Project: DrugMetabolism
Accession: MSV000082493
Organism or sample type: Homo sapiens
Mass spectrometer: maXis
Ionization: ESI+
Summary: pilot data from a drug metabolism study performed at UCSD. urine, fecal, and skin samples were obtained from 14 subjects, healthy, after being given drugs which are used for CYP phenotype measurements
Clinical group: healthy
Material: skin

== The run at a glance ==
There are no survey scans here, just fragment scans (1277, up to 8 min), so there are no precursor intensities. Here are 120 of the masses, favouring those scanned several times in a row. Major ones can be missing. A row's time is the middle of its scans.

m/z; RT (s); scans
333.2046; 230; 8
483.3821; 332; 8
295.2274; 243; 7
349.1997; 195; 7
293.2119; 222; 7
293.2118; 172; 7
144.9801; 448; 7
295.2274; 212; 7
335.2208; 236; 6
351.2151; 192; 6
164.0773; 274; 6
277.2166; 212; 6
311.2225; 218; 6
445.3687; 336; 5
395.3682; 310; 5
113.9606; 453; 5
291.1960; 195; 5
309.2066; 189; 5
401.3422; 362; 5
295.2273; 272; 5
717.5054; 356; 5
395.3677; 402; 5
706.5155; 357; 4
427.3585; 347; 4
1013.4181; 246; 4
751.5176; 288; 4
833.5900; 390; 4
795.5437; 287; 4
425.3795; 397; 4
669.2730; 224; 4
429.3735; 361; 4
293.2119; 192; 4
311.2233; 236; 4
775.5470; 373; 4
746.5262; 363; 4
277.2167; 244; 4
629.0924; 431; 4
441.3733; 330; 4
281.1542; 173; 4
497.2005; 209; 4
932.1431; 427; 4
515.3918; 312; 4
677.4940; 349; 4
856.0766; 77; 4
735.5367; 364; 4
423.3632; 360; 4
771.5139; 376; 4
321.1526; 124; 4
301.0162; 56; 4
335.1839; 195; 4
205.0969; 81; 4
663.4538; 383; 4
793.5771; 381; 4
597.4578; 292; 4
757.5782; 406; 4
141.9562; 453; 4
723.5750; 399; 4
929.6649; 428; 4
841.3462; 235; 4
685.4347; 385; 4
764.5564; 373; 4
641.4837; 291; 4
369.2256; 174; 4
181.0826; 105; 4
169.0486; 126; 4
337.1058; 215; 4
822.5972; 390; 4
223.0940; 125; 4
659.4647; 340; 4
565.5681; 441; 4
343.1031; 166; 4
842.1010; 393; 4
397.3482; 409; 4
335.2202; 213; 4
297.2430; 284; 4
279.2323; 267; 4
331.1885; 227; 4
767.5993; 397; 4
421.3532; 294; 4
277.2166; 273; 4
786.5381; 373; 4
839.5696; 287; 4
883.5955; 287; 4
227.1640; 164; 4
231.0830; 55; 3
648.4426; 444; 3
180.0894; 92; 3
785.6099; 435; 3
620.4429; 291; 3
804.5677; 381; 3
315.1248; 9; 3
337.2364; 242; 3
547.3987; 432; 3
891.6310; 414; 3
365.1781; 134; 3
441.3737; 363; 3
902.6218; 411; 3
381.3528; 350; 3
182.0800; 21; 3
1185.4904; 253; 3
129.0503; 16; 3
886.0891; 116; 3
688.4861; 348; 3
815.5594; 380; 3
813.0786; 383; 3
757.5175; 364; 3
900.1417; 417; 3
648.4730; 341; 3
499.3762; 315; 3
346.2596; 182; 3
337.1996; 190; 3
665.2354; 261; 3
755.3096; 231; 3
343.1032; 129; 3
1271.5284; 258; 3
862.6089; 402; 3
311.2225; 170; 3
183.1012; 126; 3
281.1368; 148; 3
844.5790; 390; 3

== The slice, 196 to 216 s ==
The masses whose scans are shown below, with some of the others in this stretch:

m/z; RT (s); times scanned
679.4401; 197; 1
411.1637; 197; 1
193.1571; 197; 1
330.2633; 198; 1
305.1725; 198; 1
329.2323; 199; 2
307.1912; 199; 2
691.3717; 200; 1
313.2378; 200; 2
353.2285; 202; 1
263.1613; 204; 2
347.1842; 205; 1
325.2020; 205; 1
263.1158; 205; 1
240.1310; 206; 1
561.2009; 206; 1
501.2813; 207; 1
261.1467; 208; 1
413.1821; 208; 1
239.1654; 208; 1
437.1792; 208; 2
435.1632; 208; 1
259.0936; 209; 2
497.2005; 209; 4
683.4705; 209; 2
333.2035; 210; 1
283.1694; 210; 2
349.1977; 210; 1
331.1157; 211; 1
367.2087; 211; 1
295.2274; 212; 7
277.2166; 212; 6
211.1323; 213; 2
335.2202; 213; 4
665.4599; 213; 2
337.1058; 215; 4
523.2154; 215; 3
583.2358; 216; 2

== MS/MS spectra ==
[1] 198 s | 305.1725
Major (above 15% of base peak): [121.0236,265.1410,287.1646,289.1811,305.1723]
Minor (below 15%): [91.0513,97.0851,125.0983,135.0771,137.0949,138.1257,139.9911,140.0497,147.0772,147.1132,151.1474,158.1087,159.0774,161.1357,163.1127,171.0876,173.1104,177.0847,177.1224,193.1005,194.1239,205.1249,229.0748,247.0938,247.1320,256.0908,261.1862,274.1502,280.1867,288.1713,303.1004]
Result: Ion formula probably C16H26NaO4+. Another ion of the same compound would help confirm this.

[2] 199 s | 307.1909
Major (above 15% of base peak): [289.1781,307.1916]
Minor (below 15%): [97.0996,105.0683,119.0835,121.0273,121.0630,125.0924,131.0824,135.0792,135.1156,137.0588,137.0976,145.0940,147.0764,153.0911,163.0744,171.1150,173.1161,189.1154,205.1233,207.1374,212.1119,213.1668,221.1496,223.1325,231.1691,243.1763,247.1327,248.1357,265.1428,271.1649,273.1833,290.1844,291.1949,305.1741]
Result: Assigned product ions: 289.1781 C18H25O3+, 247.1327 C15H19O3+, 223.1325 C13H19O3+. Ion formula probably C18H27O4+.

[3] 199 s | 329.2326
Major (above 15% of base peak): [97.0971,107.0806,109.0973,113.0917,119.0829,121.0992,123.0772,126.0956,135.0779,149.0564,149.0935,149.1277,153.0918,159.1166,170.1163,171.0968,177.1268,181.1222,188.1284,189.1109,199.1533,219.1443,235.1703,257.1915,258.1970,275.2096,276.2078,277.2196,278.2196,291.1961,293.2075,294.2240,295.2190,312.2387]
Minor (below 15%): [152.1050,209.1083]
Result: Ion formula probably C18H33O5+. The call may need more than this one scan. Some main peaks are unassigned, so the spectrum may be mixed.

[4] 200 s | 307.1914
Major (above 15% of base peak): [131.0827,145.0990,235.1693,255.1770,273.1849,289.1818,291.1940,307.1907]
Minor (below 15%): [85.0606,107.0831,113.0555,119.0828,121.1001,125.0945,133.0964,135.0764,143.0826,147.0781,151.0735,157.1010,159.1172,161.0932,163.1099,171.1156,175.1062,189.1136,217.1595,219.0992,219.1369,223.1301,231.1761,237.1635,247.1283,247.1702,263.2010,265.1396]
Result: Mass differences fit H2O to 289.1818, CO2 to 263.2010. Assigned product ions: 265.1396 C15H21O4+, 263.2010 C17H27O2+, 247.1702 C16H23O2+, 235.1693 C15H23O2+, 163.1099 C11H15O+, 145.0990 C11H13+. Ion formula probably C18H27O4+.

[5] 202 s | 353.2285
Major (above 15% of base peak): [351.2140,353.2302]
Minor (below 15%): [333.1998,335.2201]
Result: Ion formula probably C18H34NaO5+. Another ion of the same compound would help confirm this.

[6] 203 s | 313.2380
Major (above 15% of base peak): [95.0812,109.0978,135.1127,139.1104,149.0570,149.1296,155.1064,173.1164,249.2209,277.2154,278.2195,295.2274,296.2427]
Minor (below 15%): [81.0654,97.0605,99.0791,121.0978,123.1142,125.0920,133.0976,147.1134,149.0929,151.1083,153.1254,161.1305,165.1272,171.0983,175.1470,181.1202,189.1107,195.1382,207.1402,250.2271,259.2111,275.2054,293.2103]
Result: Composition C18H33O4+; not identified further.

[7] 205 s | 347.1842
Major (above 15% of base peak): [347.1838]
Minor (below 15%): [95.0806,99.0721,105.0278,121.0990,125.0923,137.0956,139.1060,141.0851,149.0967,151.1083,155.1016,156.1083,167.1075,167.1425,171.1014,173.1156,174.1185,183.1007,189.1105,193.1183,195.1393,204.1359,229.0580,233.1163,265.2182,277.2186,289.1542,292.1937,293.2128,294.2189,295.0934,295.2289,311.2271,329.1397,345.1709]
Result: Ion formula probably C18H28NaO5+. Another ion of the same compound would help confirm this.

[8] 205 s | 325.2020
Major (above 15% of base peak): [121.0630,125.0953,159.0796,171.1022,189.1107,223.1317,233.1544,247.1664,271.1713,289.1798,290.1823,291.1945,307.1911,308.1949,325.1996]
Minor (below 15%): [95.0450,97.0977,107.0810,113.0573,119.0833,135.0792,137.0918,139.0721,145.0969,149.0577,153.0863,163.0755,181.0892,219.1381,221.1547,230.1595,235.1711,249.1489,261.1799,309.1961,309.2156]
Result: Mass differences fit H2O to 307.1911, 2 H2O to 289.1798, 3 H2O to 271.1713. Peaks explained: 307.1911 C18H27O4+, 289.1798 C18H25O3+, 233.1544 C15H21O2+, 223.1317 C13H19O3+, 189.1107 C9H17O4+, 121.0630 C8H9O+. Ion formula probably C18H29O5+.

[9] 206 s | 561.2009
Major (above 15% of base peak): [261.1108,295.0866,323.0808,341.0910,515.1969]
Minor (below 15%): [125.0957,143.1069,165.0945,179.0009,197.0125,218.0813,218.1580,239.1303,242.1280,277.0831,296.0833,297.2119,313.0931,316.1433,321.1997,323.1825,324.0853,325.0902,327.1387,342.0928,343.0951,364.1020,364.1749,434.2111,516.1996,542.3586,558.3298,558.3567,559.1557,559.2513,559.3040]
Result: Mass differences fit CH2O2 to 515.1969. Ion formula probably C29H29F4N2O5+. This scan alone may not settle the call.

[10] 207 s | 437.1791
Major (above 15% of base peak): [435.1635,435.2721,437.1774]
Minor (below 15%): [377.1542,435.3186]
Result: Likely formula C20H30O9 ([M+Na]+, ion C20H30NaO9+).

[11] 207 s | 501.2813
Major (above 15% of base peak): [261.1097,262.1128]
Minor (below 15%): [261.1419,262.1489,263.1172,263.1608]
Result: Ion formula probably C27H42NaO7+. Another ion of the same compound would help confirm this.

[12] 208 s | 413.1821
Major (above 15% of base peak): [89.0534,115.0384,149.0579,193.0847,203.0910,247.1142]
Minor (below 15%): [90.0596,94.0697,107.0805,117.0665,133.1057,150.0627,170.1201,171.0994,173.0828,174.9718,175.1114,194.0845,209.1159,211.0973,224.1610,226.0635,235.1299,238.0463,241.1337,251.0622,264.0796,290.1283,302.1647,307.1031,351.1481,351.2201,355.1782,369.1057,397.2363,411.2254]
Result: Likely formula C20H28O9 ([M+H]+, ion C20H29O9+). This scan alone may not settle the call.

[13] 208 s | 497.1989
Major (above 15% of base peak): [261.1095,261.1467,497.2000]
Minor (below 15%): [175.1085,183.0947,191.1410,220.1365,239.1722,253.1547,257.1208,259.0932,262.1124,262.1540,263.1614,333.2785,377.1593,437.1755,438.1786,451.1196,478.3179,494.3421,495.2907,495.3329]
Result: Ion formula probably C22H34NaO11+. This scan alone may not settle the call.

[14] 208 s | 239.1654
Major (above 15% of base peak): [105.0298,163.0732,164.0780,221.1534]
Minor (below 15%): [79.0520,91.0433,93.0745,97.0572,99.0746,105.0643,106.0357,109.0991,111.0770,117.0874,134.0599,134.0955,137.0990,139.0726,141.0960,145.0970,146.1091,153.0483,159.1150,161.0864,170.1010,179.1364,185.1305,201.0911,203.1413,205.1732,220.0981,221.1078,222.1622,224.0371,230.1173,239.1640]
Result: Mass differences fit H2O to 221.1534. Ion formula probably C14H23O3+. The call may need more than this one scan. Some main peaks are unassigned, so the spectrum may be mixed.

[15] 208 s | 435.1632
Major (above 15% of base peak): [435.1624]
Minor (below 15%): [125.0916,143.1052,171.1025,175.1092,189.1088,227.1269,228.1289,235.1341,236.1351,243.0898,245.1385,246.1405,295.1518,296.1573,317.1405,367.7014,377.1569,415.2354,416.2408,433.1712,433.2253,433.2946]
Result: Elutes with scan 12, and the two masses fit one molecule, C20H28O9, as [M+H]+ there and [M+Na]+ here. The ion is then C20H28NaO9+.

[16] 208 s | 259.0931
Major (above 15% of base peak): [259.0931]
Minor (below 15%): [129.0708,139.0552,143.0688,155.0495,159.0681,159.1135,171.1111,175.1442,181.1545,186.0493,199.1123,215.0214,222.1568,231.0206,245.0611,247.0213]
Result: Ion formula probably C13H16NaO4+. This scan alone may not settle the call.

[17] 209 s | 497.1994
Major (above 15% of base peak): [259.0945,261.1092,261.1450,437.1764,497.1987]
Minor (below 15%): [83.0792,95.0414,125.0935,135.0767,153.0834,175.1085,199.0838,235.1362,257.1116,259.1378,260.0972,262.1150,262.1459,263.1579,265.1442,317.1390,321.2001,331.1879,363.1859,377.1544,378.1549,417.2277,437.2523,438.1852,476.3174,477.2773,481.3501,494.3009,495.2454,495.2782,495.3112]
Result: Mass differences fit C2H4O2 to 437.1764. Ion formula probably C22H34NaO11+. This scan alone may not settle the call.

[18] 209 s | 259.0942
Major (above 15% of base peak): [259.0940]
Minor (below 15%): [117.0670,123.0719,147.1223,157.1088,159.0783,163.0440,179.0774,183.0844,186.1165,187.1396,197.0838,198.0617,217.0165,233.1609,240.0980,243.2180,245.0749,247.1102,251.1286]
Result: Ion formula probably C13H16NaO4+. This scan alone may not settle the call.

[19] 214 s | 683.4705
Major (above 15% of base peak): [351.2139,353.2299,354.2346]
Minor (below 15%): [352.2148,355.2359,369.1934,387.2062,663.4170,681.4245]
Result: Ion formula probably C36H68NaO10+.

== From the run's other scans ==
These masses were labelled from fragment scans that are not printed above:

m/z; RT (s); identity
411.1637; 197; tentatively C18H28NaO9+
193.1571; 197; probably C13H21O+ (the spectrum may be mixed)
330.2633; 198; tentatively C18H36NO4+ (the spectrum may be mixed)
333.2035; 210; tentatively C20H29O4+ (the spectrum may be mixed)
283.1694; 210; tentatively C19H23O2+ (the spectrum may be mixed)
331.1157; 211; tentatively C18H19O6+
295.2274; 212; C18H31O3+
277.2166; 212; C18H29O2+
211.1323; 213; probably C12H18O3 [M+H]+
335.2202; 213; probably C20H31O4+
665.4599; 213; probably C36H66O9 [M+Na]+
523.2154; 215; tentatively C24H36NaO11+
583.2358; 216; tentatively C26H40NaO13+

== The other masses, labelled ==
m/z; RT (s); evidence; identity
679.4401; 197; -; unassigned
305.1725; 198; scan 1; tentatively C16H26NaO4+
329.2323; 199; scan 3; tentatively C18H33O5+ (the spectrum may be mixed)
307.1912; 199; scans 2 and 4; tentatively C18H27O4+
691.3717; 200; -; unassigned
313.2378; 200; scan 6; C18H33O4+
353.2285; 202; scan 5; tentatively C18H34NaO5+
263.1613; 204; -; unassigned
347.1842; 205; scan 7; tentatively C18H28NaO5+
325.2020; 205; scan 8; tentatively C18H29O5+
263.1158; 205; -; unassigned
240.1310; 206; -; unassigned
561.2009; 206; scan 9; tentatively C29H29F4N2O5+
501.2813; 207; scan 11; tentatively C27H42NaO7+
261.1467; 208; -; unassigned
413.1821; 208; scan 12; probably C20H28O9 [M+H]+
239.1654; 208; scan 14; tentatively C14H23O3+ (the spectrum may be mixed)
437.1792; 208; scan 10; probably C20H30O9 [M+Na]+
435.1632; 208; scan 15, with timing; probably [M+Na]+ of the molecule that gives 413.1821 (C20H28O9)
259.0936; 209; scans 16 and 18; tentatively C13H16NaO4+
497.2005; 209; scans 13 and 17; tentatively C22H34NaO11+
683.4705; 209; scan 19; tentatively C36H68NaO10+
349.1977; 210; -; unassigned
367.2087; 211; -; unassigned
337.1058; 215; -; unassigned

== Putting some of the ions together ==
- At 208 s, 2 masses probably come from one molecule, C20H28O9: 413.1821 [M+H]+ and 435.1632 [M+Na]+.